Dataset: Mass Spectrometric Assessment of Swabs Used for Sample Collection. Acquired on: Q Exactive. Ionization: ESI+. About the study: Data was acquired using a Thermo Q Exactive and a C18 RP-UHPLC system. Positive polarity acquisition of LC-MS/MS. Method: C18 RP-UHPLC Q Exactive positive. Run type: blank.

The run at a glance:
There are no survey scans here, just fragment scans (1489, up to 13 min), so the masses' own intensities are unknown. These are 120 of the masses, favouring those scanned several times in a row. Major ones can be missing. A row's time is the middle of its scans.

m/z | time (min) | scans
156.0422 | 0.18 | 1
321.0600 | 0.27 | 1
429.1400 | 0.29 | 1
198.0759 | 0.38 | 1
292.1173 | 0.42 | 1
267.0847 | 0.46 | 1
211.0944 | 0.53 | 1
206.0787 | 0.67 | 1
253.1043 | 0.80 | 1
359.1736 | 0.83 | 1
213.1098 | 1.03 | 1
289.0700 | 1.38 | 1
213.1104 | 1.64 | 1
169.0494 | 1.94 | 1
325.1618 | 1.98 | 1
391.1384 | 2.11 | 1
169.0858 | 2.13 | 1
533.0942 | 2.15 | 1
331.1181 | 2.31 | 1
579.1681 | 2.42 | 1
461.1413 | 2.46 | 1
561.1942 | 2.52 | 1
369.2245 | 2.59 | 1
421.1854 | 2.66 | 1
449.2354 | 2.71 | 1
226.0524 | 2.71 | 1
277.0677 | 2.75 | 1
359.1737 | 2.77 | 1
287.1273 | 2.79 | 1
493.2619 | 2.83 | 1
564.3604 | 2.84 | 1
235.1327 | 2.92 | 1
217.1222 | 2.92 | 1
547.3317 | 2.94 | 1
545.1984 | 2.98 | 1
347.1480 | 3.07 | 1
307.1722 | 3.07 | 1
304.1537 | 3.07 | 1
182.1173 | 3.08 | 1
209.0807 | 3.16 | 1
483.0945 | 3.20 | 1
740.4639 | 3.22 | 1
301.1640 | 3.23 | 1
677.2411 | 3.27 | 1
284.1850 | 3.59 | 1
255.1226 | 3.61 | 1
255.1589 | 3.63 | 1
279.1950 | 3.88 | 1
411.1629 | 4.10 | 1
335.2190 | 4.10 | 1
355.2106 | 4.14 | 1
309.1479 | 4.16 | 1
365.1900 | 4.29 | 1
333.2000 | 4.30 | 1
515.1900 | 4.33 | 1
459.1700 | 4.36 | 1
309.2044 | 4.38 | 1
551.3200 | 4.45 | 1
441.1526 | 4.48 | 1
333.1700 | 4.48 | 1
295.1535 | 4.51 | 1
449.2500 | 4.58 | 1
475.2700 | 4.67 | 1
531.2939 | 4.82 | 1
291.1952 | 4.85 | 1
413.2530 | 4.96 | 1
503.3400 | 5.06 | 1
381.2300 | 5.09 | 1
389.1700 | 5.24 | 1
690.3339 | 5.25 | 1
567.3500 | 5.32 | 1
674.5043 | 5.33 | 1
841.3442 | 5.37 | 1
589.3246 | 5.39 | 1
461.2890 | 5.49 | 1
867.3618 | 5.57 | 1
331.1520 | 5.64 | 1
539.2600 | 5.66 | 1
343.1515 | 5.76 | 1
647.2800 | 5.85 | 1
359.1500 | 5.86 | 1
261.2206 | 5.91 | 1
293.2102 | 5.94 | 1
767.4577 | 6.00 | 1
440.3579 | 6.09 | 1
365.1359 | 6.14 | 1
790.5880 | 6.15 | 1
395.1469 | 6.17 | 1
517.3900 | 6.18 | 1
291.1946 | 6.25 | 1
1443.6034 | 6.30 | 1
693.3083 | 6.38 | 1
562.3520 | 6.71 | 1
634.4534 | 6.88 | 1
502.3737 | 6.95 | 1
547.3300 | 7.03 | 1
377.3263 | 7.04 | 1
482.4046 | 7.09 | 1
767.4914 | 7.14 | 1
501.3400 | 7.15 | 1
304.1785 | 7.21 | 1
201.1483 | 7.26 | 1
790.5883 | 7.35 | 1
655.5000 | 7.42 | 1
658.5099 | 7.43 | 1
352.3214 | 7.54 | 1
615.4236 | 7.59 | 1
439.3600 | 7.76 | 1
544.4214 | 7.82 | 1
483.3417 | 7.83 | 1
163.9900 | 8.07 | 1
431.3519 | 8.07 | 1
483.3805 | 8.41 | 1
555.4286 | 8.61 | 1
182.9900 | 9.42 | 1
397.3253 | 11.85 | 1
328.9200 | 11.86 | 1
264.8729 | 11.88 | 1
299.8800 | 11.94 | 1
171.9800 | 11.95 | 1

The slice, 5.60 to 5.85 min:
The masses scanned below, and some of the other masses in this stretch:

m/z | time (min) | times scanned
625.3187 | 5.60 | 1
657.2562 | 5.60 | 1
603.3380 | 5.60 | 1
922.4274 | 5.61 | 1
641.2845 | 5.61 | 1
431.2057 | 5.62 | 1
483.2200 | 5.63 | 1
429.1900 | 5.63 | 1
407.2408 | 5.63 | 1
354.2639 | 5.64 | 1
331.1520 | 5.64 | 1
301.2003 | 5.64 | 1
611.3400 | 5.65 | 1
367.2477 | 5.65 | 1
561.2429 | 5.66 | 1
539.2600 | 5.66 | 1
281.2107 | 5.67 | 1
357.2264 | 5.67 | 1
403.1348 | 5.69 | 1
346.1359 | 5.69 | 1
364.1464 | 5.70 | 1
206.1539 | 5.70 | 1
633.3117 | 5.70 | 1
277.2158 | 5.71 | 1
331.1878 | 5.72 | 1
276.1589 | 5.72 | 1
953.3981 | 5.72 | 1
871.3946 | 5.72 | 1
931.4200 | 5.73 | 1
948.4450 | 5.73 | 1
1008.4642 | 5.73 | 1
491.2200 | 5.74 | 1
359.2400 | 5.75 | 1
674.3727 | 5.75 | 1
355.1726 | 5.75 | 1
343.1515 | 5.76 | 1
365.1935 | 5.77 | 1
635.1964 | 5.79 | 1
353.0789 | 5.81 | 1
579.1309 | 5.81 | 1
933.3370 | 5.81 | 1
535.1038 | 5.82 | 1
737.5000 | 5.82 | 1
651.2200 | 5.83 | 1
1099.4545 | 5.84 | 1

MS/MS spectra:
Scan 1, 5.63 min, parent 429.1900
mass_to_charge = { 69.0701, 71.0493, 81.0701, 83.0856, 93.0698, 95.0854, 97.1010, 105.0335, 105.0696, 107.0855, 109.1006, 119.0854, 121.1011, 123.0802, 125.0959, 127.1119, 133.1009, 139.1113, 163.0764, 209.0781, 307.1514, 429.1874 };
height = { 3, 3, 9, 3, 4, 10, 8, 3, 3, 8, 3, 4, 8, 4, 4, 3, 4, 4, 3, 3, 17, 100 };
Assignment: C22H30NaO7+; most likely C22H30O7 as [M+Na]+. No structure assigned.
Peaks: 429.1874: C22H30NaO7+ precursor; 307.1514: C15H24NaO5+; 209.0781: C9H14NaO4+; 163.0764: C10H11O2+; 139.1113: C9H15O+; 133.1009: C10H13+; 127.1119: C8H15O+; 125.0959: C8H13O+; 123.0802: C8H11O+; 121.1011: C9H13+; 119.0854: C9H11+; 109.1006: C8H13+; 107.0855: C8H11+; 105.0696: C8H9+; 105.0335: C7H5O+; 97.1010: C7H13+; 95.0854: C7H11+; 93.0698: C7H9+; 83.0856: C6H11+; 81.0701: C6H9+; 71.0493: C4H7O+; 69.0701: C5H9+

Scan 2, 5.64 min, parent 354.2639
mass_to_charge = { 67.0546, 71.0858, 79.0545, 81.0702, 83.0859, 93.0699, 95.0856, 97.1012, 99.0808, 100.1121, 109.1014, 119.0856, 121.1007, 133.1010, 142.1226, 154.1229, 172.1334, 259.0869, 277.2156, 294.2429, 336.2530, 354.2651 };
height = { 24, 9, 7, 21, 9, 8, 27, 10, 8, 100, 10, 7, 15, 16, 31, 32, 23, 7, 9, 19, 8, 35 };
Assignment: The ion is C20H36NO4+.
Peaks: 354.2651: C20H36NO4+ precursor; 336.2530: C20H34NO3+ loss of H2O; 294.2429: C18H32NO2+ loss of C2H4O2; 277.2156: C18H29O2+ loss of C2H7NO2; 172.1334: C9H18NO2+; 154.1229: C9H16NO+; 142.1226: C8H16NO+; 133.1010: C10H13+; 121.1007: C9H13+; 119.0856: C9H11+; 109.1014: C8H13+; 100.1121: C6H14N+; 99.0808: C6H11O+; 97.1012: C7H13+; 95.0856: C7H11+; 93.0699: C7H9+; 83.0859: C6H11+; 81.0702: C6H9+; 79.0545: C6H7+; 71.0858: C5H11+; 67.0546: C5H7+

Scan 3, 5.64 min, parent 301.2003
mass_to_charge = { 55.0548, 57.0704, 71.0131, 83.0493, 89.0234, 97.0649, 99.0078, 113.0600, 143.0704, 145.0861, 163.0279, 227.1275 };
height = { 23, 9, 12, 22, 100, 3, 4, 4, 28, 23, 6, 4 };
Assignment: The ion is C16H29O5+. Likely class: Fatty Acyls.
Peaks: 227.1275: C12H19O4+ loss of C4H10O; 145.0861: C7H13O3+; 143.0704: C7H11O3+; 113.0600: C6H9O2+; 99.0078: C4H3O3+; 89.0234: C3H5O3+; 83.0493: C5H7O+; 71.0131: C3H3O2+; 57.0704: C4H9+; 55.0548: C4H7+
Possible structures for C16H28O5 [M+H]+ (probability): C=C(C)COC(CC(=O)OCCCC)C(=O)OCCCC (in silico): 0.07; C=CCCOC(CC(=O)OCCCC)C(=O)OCCCC (in silico): 0.03; other: 0.90

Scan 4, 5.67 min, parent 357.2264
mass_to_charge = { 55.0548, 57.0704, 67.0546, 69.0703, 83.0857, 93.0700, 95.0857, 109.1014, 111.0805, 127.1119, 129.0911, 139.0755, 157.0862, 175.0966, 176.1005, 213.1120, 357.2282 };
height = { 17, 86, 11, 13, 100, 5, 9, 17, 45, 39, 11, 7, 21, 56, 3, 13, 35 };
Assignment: Best ion formula, uncertain: C19H33O6+.
Peaks: 357.2282: C19H33O6+ precursor; 213.1120: C11H17O4+; 175.0966: C8H15O4+; 157.0862: C8H13O3+; 139.0755: C8H11O2+; 129.0911: C7H13O2+; 127.1119: C8H15O+; 111.0805: C7H11O+; 109.1014: C8H13+; 95.0857: C7H11+; 93.0700: C7H9+; 83.0857: C6H11+; 69.0703: C5H9+; 67.0546: C5H7+; 57.0704: C4H9+; 55.0548: C4H7+

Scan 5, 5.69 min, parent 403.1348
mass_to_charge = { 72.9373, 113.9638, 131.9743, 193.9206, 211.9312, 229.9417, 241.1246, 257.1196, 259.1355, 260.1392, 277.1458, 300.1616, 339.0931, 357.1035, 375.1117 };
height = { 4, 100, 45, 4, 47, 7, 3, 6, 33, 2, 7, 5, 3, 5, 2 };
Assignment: Likely iron adduct ion: FeC16H31N2O4S+.

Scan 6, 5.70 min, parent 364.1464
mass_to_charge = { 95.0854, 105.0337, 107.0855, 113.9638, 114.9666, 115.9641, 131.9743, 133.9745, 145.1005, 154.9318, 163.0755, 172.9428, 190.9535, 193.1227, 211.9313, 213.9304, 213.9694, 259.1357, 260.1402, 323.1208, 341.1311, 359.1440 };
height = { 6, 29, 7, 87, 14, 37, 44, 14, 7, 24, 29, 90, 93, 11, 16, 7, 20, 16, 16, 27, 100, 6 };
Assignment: Low-mass fragments fit 145.1005 C11H13+, 107.0855 C8H11+, 95.0854 C7H11+.

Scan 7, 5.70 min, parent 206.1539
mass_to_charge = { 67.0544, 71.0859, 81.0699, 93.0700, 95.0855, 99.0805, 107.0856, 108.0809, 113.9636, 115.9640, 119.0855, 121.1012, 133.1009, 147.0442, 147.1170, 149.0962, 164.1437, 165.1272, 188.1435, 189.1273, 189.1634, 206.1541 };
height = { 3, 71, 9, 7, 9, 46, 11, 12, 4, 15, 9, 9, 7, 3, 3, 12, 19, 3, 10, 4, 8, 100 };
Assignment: The ion is C13H20NO+.
Peaks: 206.1541: C13H20NO+ precursor; 189.1273: C13H17O+ loss of NH3; 188.1435: C13H18N+ loss of H2O; 165.1272: C11H17O+ loss of C2H3N; 164.1437: C11H18N+ loss of C2H2O; 149.0962: C10H13O+ loss of C3H7N; 147.1170: C11H15+ loss of C2H5NO; 133.1009: C10H13+ loss of C3H7NO; 121.1012: C9H13+ loss of C4H7NO; 119.0855: C9H11+ loss of C4H9NO; 108.0809: C7H10N+ loss of C6H10O; 107.0856: C8H11+ loss of C5H9NO; 99.0805: C6H11O+; 95.0855: C7H11+; 93.0700: C7H9+; 81.0699: C6H9+; 71.0859: C5H11+; 67.0544: C5H7+

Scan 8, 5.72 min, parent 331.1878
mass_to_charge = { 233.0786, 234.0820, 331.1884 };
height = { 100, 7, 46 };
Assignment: C18H28NaO4+; most likely C18H28O4 as [M+Na]+. No structure assigned.
Peaks: 331.1884: C18H28NaO4+ precursor; 233.0786: C11H14NaO4+ loss of C7H14

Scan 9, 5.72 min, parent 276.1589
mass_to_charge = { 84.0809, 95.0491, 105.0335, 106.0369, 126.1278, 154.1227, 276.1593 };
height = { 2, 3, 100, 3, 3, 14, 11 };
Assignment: C16H22NO3+; most likely C16H21NO3 as [M+H]+. No structure assigned.
Peaks: 276.1593: C16H22NO3+ precursor; 154.1227: C9H16NO+; 105.0335: C7H5O+

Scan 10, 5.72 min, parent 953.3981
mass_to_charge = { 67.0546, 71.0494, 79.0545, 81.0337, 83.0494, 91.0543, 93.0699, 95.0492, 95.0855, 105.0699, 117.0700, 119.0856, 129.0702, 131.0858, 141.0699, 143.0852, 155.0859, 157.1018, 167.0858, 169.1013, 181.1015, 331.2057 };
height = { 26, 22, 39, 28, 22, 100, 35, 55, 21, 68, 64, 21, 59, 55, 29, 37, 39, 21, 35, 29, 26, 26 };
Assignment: Low-mass fragments fit 169.1013 C13H13+, 157.1018 C12H13+, 155.0859 C12H11+, 143.0852 C11H11+, 141.0699 C11H9+, 131.0858 C10H11+, 129.0702 C10H9+, 119.0856 C9H11+, 117.0700 C9H9+, 105.0699 C8H9+, 95.0855 C7H11+, 93.0699 C7H9+, 91.0543 C7H7+, 83.0494 C5H7O+, 81.0337 C5H5O+, 79.0545 C6H7+, 71.0494 C4H7O+, 67.0546 C5H7+.

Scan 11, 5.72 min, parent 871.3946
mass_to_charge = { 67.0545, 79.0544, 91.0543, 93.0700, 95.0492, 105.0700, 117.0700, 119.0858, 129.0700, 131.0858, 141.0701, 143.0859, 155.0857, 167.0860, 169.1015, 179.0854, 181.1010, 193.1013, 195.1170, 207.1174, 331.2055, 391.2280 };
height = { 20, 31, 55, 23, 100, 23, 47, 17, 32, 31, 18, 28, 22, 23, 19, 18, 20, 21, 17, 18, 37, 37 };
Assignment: Low-mass fragments fit 169.1015 C13H13+, 155.0857 C12H11+, 143.0859 C11H11+, 141.0701 C11H9+, 131.0858 C10H11+, 129.0700 C10H9+, 119.0858 C9H11+, 117.0700 C9H9+, 105.0700 C8H9+, 93.0700 C7H9+, 91.0543 C7H7+, 79.0544 C6H7+, 67.0545 C5H7+.

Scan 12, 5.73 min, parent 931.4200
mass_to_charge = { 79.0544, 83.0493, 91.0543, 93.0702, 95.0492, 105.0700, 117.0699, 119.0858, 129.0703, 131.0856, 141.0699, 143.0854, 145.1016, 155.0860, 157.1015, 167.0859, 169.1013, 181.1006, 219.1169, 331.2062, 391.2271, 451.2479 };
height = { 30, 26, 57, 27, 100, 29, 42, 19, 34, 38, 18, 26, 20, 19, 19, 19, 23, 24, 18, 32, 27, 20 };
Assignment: Low-mass fragments fit 169.1013 C13H13+, 157.1015 C12H13+, 155.0860 C12H11+, 145.1016 C11H13+, 143.0854 C11H11+, 141.0699 C11H9+, 131.0856 C10H11+, 129.0703 C10H9+, 119.0858 C9H11+, 117.0699 C9H9+, 105.0700 C8H9+, 93.0702 C7H9+, 91.0543 C7H7+, 83.0493 C5H7O+, 79.0544 C6H7+.

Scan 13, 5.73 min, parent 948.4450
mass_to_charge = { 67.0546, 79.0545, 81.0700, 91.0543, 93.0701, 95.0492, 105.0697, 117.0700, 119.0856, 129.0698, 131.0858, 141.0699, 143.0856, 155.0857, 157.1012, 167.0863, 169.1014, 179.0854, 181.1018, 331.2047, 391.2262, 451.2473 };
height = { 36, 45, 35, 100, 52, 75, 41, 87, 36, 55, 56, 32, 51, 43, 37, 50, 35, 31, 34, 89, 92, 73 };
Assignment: Low-mass fragments fit 169.1014 C13H13+, 157.1012 C12H13+, 155.0857 C12H11+, 143.0856 C11H11+, 141.0699 C11H9+, 131.0858 C10H11+, 129.0698 C10H9+, 119.0856 C9H11+, 117.0700 C9H9+, 105.0697 C8H9+, 93.0701 C7H9+, 91.0543 C7H7+, 81.0700 C6H9+, 79.0545 C6H7+, 67.0546 C5H7+.

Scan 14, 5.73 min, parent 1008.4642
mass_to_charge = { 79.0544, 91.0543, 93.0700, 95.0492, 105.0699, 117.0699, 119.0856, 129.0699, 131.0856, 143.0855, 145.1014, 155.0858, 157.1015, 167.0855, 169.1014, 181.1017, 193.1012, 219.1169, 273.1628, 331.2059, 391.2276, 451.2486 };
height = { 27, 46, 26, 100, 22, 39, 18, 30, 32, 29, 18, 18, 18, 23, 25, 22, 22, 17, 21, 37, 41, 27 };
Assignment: Low-mass fragments fit 169.1014 C13H13+, 157.1015 C12H13+, 155.0858 C12H11+, 145.1014 C11H13+, 143.0855 C11H11+, 131.0856 C10H11+, 129.0699 C10H9+, 119.0856 C9H11+, 117.0699 C9H9+, 105.0699 C8H9+, 95.0492 C6H7O+, 93.0700 C7H9+, 91.0543 C7H7+, 79.0544 C6H7+.

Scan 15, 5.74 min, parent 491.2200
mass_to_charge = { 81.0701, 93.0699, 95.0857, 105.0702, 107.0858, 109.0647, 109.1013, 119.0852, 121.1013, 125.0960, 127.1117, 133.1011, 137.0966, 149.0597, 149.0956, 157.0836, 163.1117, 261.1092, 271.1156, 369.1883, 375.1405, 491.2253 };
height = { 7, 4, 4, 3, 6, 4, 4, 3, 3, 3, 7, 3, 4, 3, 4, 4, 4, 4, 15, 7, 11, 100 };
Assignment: Low-mass fragments fit 137.0966 C9H13O+, 133.1011 C10H13+, 121.1013 C9H13+, 119.0852 C9H11+, 109.1013 C8H13+, 107.0858 C8H11+, 105.0702 C8H9+, 95.0857 C7H11+, 93.0699 C7H9+, 81.0701 C6H9+. Candidate ion formulas, none certain: C25H35N2O6S+, score 0.14.

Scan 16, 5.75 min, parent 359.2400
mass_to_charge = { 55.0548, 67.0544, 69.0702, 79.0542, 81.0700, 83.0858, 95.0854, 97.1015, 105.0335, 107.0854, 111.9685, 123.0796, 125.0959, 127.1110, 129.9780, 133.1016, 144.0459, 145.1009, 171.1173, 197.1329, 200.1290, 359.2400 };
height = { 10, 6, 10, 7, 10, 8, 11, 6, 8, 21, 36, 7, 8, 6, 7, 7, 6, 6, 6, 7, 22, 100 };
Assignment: Best ion formula, uncertain: C17H36NaO6+. Another ion of the same compound would help confirm this.
Peaks: 359.2400: C17H36NaO6+ precursor; 171.1173: C13H15+; 145.1009: C11H13+; 133.1016: C10H13+; 127.1110: C8H15O+; 125.0959: C8H13O+; 123.0796: C8H11O+; 107.0854: C8H11+; 105.0335: C7H5O+; 97.1015: C7H13+; 95.0854: C7H11+; 83.0858: C6H11+; 81.0700: C6H9+; 79.0542: C6H7+; 69.0702: C5H9+; 67.0544: C5H7+; 55.0548: C4H7+

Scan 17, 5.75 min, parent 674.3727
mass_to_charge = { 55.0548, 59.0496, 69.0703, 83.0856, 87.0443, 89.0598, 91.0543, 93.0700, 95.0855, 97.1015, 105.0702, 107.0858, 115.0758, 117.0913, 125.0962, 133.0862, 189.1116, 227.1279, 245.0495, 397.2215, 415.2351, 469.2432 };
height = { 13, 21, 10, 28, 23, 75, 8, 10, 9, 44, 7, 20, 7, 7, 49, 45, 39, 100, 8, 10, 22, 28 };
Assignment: Low-mass fragments fit 133.0862 C6H13O3+, 125.0962 C8H13O+, 117.0913 C6H13O2+, 115.0758 C6H11O2+, 107.0858 C8H11+, 105.0702 C8H9+, 97.1015 C7H13+, 95.0855 C7H11+, 93.0700 C7H9+, 91.0543 C7H7+, 89.0598 C4H9O2+, 87.0443 C4H7O2+, 83.0856 C6H11+, 69.0703 C5H9+, 59.0496 C3H7O+, 55.0548 C4H7+. Candidate ion formulas, none certain: C33H56NO13+, score 0.47.

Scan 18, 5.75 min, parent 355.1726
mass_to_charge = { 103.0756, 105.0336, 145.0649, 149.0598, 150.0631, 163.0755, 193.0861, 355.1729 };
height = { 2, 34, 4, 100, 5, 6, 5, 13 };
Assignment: No annotation.

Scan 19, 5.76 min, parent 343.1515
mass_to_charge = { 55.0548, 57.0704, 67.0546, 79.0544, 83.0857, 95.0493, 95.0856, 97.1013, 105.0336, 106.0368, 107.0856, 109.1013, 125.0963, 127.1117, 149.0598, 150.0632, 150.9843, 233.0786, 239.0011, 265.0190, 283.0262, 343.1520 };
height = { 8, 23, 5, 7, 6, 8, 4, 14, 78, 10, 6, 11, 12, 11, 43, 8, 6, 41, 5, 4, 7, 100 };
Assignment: Low-mass fragments fit 125.0963 C8H13O+, 109.1013 C8H13+, 107.0856 C8H11+, 97.1013 C7H13+, 95.0856 C7H11+, 95.0493 C6H7O+, 83.0857 C6H11+, 79.0544 C6H7+, 67.0546 C5H7+, 57.0704 C4H9+, 55.0548 C4H7+.

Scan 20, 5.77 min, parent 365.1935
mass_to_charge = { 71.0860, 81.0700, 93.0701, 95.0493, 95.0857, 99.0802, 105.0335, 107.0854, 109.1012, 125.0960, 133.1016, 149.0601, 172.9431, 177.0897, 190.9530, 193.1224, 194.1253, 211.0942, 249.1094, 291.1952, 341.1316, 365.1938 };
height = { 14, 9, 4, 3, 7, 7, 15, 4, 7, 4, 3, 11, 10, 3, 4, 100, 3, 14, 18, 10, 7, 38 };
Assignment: Low-mass fragments fit 109.1012 C8H13+, 95.0857 C7H11+, 81.0700 C6H9+, 71.0860 C5H11+. Candidate ion formulas, none certain: C18H30NaO6+, score 0.12.

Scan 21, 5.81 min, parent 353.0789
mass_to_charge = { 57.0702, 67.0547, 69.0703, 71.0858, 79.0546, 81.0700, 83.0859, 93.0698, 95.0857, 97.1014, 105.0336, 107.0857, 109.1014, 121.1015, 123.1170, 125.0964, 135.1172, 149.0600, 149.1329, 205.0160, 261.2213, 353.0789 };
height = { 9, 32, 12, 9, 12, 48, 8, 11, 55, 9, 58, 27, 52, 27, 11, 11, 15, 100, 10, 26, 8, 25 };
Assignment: C18H18KO5+; most likely C18H18O5 as [M+K]+. No structure assigned. A better scan would help confirm this.
Peaks: 353.0789: C18H18KO5+ precursor; 149.0600: C9H9O2+; 135.1172: C10H15+; 125.0964: C8H13O+; 121.1015: C9H13+; 109.1014: C8H13+; 107.0857: C8H11+; 105.0336: C7H5O+; 97.1014: C7H13+; 95.0857: C7H11+; 93.0698: C7H9+; 83.0859: C6H11+; 81.0700: C6H9+; 79.0546: C6H7+; 71.0858: C5H11+; 69.0703: C5H9+; 67.0547: C5H7+; 57.0702: C4H9+

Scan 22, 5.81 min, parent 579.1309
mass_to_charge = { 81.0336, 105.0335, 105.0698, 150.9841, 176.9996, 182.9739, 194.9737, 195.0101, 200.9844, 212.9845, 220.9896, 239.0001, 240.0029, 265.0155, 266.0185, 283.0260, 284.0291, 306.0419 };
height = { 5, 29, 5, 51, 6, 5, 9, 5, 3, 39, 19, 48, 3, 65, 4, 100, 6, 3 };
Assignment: Candidate ion formulas, none certain: C30H27O10S+, score 0.50.

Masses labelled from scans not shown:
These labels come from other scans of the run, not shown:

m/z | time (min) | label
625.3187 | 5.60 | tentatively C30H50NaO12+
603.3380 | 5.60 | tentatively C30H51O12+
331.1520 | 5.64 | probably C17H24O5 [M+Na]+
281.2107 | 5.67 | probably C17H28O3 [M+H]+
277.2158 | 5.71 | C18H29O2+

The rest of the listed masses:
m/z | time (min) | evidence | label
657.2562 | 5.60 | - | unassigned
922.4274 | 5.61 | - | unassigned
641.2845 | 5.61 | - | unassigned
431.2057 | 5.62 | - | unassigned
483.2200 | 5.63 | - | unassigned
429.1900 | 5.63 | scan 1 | probably C22H30O7 [M+Na]+
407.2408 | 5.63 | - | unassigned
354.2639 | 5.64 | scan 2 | C20H36NO4+
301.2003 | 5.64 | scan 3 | C16H29O5+
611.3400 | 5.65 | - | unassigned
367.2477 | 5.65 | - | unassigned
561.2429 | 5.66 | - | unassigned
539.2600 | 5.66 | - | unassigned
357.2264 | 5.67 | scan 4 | tentatively C19H33O6+
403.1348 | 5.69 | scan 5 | probably an iron adduct ion
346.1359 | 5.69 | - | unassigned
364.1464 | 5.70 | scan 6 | unassigned
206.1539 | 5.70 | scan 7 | C13H20NO+
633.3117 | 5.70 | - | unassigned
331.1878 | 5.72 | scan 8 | probably C18H28O4 [M+Na]+
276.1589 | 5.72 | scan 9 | probably C16H21NO3 [M+H]+
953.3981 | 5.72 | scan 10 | unassigned
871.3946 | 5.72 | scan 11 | unassigned
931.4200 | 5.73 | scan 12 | unassigned
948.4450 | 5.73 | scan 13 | unassigned
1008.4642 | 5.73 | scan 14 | unassigned
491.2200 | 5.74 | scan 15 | unassigned
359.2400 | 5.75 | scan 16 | tentatively C17H36NaO6+
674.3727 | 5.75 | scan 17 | unassigned
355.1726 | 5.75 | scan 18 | unassigned
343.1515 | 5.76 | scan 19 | unassigned
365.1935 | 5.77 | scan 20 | unassigned
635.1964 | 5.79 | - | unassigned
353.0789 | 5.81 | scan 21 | probably C18H18O5 [M+K]+
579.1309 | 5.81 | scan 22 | unassigned
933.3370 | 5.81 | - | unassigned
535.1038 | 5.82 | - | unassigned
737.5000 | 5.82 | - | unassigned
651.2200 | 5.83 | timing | probably [2M+Na]+ of the molecule that gives 353.0789 (C18H18O5)
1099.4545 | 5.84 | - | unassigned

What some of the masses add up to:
- At 5.81 min, 2 masses probably come from one molecule, C18H18O5: 353.0789 [M+K]+ and 651.2200 [2M+Na]+.